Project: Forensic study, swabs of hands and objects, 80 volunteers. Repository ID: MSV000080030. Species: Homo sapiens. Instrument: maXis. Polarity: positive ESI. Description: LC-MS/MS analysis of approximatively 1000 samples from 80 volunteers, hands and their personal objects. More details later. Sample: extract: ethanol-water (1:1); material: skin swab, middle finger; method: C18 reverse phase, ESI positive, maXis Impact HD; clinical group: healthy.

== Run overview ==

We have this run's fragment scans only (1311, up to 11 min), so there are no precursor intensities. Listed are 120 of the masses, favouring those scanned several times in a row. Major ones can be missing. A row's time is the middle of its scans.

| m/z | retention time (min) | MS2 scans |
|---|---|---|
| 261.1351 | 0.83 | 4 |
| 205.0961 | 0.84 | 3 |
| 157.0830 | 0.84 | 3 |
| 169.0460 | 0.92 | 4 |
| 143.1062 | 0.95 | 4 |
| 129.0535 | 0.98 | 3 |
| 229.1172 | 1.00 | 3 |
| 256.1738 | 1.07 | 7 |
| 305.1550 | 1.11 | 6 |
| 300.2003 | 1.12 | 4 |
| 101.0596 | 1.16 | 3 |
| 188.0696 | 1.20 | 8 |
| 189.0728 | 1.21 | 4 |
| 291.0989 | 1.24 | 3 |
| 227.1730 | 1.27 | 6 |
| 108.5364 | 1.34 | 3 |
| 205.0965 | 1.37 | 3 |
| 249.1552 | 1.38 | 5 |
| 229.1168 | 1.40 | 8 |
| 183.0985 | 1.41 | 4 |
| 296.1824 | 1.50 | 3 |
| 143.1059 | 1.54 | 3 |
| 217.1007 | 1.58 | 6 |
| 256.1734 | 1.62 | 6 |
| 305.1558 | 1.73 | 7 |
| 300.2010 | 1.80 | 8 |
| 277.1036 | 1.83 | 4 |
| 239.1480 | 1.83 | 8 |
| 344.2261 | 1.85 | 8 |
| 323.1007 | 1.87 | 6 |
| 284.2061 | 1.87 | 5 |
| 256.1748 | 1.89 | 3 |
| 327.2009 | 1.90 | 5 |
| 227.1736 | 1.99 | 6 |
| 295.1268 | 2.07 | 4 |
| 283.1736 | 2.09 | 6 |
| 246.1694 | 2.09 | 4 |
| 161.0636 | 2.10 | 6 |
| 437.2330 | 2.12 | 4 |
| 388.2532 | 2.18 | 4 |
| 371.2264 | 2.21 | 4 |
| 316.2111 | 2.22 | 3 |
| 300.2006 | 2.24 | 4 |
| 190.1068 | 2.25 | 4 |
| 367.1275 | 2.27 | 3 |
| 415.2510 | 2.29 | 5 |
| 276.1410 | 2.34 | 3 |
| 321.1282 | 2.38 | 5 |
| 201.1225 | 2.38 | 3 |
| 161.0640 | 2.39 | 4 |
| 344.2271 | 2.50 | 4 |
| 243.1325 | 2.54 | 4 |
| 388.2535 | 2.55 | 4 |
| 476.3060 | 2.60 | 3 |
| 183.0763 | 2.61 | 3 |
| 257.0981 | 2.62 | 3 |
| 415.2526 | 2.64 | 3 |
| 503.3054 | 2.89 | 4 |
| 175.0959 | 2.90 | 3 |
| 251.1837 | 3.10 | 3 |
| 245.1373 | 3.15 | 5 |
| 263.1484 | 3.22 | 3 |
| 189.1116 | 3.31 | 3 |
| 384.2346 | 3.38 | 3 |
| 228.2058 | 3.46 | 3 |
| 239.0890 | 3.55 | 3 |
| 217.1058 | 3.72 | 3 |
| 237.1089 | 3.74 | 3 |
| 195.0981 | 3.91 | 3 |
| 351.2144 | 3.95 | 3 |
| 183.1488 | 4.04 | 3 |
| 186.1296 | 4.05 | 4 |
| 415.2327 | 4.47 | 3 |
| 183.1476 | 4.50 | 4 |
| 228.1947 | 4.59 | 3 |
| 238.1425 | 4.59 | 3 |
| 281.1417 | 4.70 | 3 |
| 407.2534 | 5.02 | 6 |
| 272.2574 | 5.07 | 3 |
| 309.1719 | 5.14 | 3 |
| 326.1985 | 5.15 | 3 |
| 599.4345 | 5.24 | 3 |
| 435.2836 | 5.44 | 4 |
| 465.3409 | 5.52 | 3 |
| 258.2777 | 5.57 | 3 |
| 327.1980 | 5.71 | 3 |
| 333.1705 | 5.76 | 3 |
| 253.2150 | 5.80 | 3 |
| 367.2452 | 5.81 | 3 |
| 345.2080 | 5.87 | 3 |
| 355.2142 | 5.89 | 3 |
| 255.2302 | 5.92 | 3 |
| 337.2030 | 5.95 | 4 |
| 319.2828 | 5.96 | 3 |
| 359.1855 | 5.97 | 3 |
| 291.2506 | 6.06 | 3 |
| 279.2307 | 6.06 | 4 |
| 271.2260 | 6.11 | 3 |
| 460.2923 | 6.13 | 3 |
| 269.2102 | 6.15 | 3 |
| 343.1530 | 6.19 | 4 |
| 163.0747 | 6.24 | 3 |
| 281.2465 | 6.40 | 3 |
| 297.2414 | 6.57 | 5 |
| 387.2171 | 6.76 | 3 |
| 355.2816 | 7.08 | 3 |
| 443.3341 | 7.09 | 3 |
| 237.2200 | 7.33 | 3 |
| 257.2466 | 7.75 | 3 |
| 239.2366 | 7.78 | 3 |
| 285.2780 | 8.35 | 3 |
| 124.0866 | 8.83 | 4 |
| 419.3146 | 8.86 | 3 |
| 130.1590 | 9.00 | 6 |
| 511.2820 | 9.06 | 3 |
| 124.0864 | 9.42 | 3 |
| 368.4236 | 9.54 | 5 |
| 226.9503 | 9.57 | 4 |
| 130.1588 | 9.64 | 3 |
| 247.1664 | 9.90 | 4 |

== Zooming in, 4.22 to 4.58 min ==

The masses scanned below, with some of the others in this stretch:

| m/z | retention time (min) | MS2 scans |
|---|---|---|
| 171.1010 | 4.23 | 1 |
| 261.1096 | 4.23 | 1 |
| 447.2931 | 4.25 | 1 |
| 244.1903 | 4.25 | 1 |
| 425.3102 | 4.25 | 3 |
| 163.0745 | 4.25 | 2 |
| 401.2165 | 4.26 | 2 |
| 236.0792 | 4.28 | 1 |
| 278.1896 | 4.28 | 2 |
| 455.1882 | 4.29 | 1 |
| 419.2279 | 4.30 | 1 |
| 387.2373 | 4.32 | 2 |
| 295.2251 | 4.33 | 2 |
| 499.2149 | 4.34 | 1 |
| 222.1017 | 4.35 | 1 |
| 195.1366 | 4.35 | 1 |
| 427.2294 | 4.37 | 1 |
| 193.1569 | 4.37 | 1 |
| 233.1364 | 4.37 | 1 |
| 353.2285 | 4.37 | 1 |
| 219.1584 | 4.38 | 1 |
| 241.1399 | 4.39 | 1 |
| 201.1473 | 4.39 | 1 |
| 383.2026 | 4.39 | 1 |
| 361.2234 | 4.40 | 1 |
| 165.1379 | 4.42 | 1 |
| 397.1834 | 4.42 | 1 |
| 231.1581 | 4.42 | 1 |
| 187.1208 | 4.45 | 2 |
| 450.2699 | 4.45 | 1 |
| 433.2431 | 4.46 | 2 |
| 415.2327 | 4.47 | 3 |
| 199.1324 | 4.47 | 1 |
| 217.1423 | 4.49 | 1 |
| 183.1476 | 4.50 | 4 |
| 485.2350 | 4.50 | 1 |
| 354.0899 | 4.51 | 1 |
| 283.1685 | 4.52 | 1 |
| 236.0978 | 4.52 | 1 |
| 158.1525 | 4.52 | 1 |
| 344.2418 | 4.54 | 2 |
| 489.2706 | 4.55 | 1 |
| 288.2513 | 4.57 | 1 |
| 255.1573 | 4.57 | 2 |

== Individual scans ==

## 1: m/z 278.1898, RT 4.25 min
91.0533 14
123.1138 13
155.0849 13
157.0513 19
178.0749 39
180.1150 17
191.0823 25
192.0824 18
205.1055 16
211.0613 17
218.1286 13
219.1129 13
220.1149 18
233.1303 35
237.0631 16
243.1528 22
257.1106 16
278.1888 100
Tentative composition C20H24N+. Some main peaks are unassigned, so the spectrum may be mixed.

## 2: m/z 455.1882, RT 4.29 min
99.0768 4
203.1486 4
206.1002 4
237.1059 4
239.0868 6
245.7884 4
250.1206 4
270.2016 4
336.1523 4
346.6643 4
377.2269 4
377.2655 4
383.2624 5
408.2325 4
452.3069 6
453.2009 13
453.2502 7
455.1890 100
Tentative composition C20H32NaO10+. This ion alone may not settle the call.

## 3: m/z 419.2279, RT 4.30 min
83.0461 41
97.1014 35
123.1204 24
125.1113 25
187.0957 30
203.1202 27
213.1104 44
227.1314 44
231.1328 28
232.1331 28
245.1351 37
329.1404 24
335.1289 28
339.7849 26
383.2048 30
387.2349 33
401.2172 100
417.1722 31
Tentative composition C20H35O9+. This scan alone may not settle the call. Some main peaks are unassigned, so the spectrum may be mixed.

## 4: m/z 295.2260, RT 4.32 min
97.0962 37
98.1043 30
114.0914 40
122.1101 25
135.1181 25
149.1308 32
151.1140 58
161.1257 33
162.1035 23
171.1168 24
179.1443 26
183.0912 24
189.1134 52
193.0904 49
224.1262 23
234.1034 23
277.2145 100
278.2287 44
Losses from the precursor: H2O to 277.2145.

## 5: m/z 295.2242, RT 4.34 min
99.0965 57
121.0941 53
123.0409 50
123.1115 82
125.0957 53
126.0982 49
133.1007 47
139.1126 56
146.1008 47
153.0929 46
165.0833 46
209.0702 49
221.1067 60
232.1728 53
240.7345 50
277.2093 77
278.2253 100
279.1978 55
Tentative composition C18H31O3+. This scan alone may not settle the call. Some main peaks are unassigned, so the spectrum may be mixed.

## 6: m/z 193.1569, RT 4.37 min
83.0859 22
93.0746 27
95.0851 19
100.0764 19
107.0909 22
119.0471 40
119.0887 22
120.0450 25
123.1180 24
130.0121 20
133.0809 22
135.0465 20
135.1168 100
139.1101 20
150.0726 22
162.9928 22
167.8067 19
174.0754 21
Tentative composition C13H21O+. The call may need more than this one scan. Some main peaks are unassigned, so the spectrum may be mixed.

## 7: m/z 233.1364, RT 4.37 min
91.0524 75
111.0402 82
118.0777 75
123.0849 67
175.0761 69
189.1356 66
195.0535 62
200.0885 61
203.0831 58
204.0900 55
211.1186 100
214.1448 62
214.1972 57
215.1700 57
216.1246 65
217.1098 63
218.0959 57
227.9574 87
Unknown.

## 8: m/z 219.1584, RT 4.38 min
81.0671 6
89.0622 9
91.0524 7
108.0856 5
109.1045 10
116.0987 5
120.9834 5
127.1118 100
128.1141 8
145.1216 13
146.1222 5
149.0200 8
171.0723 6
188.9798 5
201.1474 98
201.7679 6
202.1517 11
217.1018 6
Likely the lipid MG 8:0 (C11H22O4, [M+H]+). This scan alone may not settle the call. Estimated probability 0.73.
Peak assignments:
- 201.1474: C11H21O3+ (H2O lost)
- 145.1216: C8H17O2+ (C3H6O2 lost)
- 127.1118: C8H15O+ (C3H8O3 lost)

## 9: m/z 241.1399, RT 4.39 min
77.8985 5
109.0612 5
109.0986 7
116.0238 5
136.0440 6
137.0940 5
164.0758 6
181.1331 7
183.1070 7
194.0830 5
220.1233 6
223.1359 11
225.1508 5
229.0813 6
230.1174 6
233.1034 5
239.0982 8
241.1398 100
Appears at about the same time as scan 8, and together they fit one molecule, C11H22O4, as [M+H]+ there and [M+Na]+ here. So this ion is probably C11H22NaO4+.

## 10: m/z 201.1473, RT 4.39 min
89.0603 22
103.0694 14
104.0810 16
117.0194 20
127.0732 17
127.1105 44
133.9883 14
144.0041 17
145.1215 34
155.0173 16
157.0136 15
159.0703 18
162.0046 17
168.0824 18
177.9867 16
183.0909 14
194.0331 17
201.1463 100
Tentative composition C11H21O3+. Some main peaks are unassigned, so the spectrum may be mixed.

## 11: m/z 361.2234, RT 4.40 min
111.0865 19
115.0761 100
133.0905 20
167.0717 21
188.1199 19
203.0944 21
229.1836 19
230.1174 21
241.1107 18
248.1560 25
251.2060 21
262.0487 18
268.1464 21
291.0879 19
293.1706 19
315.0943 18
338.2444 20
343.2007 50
By mass alone: 115.0761 C6H11O2+.

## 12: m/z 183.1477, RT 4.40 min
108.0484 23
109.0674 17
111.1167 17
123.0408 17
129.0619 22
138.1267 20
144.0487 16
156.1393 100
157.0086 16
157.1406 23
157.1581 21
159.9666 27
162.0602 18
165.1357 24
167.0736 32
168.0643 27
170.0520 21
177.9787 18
Losses from the precursor: CH3NO to 138.1267. By mass alone: 138.1267 C9H16N+, 111.1167 C8H15+.

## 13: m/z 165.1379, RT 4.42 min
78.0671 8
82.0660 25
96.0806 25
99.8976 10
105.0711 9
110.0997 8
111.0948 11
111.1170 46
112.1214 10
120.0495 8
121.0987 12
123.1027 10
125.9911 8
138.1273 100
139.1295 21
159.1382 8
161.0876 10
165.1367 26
Likely formula C10H16N2 ([M+H]+, ion C10H17N2+). This scan alone may not settle the call. Estimated probability 0.85.
Peak assignments:
- 165.1367: precursor
- 138.1273: C9H16N+ (HCN lost)
- 111.1170: C8H15+ (C2H2N2 lost)
- 96.0806: C6H10N+ (C4H7N lost)
- 82.0660: C5H8N+ (C5H9N lost)
Candidates for C10H16N2 [M+H]+, with the chance of each:
- 0.08 2,5-diisocyano-2,4-dimethylhexane, [C-]#[N+]C(C)C(C)CC(C)(C)[N+]#[C-]
- 0.03 1-isocyano-4-(isocyanomethyl)heptane, [C-]#[N+]CCCC(CCC)C[N+]#[C-]
- 0.89 other

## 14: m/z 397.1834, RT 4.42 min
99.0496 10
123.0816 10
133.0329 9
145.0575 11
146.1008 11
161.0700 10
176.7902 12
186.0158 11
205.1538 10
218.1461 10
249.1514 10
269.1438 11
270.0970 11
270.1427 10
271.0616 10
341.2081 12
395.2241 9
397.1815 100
Tentative composition C18H30NaO8+. This ion alone may not settle the call.

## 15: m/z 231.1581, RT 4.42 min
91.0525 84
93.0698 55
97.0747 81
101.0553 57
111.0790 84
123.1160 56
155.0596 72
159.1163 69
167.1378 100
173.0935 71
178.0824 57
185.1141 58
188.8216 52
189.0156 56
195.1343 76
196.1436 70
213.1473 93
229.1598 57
Losses from the precursor: H2O to 213.1473. By mass alone: 123.1160 C9H15+.

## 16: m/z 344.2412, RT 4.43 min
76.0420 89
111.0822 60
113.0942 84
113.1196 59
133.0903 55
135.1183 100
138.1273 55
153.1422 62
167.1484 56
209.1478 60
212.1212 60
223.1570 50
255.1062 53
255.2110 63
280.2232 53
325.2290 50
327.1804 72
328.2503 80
Tentative composition C18H34NO5+. This scan alone may not settle the call. Some main peaks are unassigned, so the spectrum may be mixed.

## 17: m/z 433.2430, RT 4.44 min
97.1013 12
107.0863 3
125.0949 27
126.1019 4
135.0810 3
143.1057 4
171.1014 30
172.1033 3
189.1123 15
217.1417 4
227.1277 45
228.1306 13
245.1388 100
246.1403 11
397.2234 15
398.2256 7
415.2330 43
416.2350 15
Tentative composition C21H37O9+.
Peak assignments:
- 415.2330: C21H35O8+ (H2O lost)
- 397.2234: C21H33O7+ (2 H2O lost)
- 245.1388: C12H21O5+
- 227.1277: C12H19O4+
- 217.1417: C11H21O4+
- 189.1123: C9H17O4+
- 171.1014: C9H15O3+
- 143.1057: C8H15O2+
- 125.0949: C8H13O+
- 97.1013: C7H13+

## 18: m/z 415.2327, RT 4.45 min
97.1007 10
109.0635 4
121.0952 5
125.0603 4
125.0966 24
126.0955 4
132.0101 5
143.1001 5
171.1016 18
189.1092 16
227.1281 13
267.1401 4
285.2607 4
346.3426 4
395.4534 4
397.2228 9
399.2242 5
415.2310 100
Tentative composition C21H35O8+. This ion alone may not settle the call.

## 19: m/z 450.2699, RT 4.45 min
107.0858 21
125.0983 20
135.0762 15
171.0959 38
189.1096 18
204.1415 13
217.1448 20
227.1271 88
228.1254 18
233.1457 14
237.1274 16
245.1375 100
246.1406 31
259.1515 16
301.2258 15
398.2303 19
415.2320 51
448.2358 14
Tentative composition C21H40NO9+. Estimated probability 0.74.
Peak assignments:
- 415.2320: C21H35O8+ (H2O + NH3 lost)
- 398.2303: C21H34O7+•
- 259.1515: C13H23O5+
- 245.1375: C12H21O5+
- 237.1274: C17H17O+
- 227.1271: C12H19O4+
- 217.1448: C14H19NO+•
- 107.0858: C8H11+

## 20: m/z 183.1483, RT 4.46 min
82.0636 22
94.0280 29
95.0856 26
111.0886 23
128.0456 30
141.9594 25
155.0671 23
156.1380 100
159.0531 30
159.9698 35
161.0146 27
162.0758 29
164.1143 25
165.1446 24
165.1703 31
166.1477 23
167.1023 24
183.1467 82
Losses from the precursor: HCN to 156.1380. By mass alone: 95.0856 C7H11+.

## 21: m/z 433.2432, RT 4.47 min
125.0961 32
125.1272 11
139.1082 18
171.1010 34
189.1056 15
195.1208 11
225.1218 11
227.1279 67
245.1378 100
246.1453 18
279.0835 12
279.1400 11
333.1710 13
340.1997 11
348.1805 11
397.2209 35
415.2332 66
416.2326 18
Tentative composition C21H37O9+.
Peak assignments:
- 415.2332: C21H35O8+ (H2O lost)
- 397.2209: C21H33O7+ (2 H2O lost)
- 333.1710: C19H25O5+
- 245.1378: C12H21O5+
- 227.1279: C12H19O4+
- 195.1208: C8H19O5+
- 171.1010: C9H15O3+
- 125.0961: C8H13O+

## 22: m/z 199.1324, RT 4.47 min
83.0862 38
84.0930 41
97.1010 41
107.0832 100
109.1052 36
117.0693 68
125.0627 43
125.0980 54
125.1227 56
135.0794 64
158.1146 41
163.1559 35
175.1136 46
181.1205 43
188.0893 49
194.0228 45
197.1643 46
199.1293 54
The ion is C11H19O3+. Some main peaks are unassigned, so the spectrum may be mixed.

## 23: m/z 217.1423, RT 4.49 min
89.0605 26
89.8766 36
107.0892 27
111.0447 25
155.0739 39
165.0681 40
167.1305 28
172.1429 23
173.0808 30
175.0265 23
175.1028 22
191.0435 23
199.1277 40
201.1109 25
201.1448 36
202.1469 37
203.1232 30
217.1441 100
The ion is C11H21O4+. This scan alone may not settle the call. Some main peaks are unassigned, so the spectrum may be mixed.

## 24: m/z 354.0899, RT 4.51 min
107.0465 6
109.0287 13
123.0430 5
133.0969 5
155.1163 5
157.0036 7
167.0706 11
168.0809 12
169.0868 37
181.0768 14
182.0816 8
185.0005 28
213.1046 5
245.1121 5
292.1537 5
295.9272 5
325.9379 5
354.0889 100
Likely formula C18H15N3O3S ([M+H]+, ion C18H16N3O3S+).

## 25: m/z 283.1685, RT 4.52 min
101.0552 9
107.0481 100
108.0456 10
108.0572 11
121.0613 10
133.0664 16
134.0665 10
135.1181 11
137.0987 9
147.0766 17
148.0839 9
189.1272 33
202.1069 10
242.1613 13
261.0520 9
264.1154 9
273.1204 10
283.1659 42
The ion is C19H23O2+. Estimated probability 0.91.
Peak assignments:
- 283.1659: precursor
- 189.1272: C13H17O+ (C6H6O lost)
- 108.0572: C7H8O+•
- 107.0481: C7H7O+

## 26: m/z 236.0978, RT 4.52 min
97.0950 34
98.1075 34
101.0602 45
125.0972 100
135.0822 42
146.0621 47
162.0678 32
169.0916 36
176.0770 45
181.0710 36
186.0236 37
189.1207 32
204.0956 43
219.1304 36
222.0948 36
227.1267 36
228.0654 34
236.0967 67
Losses from the precursor: C2H4O2 to 176.0770.

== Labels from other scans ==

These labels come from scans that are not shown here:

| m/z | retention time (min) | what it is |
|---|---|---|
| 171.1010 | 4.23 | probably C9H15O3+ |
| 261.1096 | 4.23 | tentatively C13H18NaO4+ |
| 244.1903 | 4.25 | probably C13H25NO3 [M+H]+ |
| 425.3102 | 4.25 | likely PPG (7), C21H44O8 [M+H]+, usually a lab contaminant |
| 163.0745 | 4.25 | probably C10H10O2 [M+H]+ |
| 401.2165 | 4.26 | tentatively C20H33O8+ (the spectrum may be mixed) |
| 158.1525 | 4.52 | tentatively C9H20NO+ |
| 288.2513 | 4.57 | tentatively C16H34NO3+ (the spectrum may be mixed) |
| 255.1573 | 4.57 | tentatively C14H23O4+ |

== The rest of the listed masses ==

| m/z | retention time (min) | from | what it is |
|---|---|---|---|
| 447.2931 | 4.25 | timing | probably [M+Na]+ of the molecule that gives 425.3102 (likely PPG (7)), usually a lab contaminant |
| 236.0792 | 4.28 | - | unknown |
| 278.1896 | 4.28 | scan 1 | tentatively C20H24N+ (the spectrum may be mixed) |
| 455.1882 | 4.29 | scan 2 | tentatively C20H32NaO10+ |
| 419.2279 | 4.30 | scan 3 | tentatively C20H35O9+ (the spectrum may be mixed) |
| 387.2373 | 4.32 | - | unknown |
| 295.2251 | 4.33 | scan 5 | tentatively C18H31O3+ (the spectrum may be mixed) |
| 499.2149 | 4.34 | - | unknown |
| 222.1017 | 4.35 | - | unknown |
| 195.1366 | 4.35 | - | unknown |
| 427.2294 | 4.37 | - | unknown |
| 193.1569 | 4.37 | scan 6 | tentatively C13H21O+ (the spectrum may be mixed) |
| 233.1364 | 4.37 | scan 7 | unknown |
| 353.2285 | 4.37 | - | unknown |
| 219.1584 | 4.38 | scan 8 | likely MG 8:0, C11H22O4 [M+H]+ |
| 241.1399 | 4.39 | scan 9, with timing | probably [M+Na]+ of the molecule that gives 219.1584 (likely MG 8:0) |
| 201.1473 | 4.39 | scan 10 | tentatively C11H21O3+ (the spectrum may be mixed) |
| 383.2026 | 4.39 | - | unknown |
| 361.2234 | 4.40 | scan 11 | unknown |
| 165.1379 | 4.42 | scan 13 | probably C10H16N2 [M+H]+ |
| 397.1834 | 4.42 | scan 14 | tentatively C18H30NaO8+ |
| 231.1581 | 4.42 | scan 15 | unknown |
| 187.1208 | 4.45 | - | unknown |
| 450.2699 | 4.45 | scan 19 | tentatively C21H40NO9+ |
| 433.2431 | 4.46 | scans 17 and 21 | tentatively C21H37O9+ |
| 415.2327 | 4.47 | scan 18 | tentatively C21H35O8+ |
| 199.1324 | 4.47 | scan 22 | probably C11H19O3+ (the spectrum may be mixed) |
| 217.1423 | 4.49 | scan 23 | probably C11H21O4+ (the spectrum may be mixed) |
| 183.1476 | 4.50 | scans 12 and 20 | unknown |
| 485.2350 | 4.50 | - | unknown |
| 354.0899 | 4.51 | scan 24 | probably C18H15N3O3S [M+H]+ |
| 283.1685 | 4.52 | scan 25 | C19H23O2+ |
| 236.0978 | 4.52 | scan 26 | unknown |
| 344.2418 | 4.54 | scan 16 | tentatively C18H34NO5+ (the spectrum may be mixed) |
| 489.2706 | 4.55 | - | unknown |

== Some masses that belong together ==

- At 4.25 min, 2 masses probably come from one molecule, likely PPG (7) (C21H44O8), usually a lab contaminant: 425.3102 [M+H]+ and 447.2931 [M+Na]+.
- At 4.38 min, 2 masses probably come from one molecule, likely MG 8:0 (C11H22O4): 219.1584 [M+H]+ and 241.1399 [M+Na]+.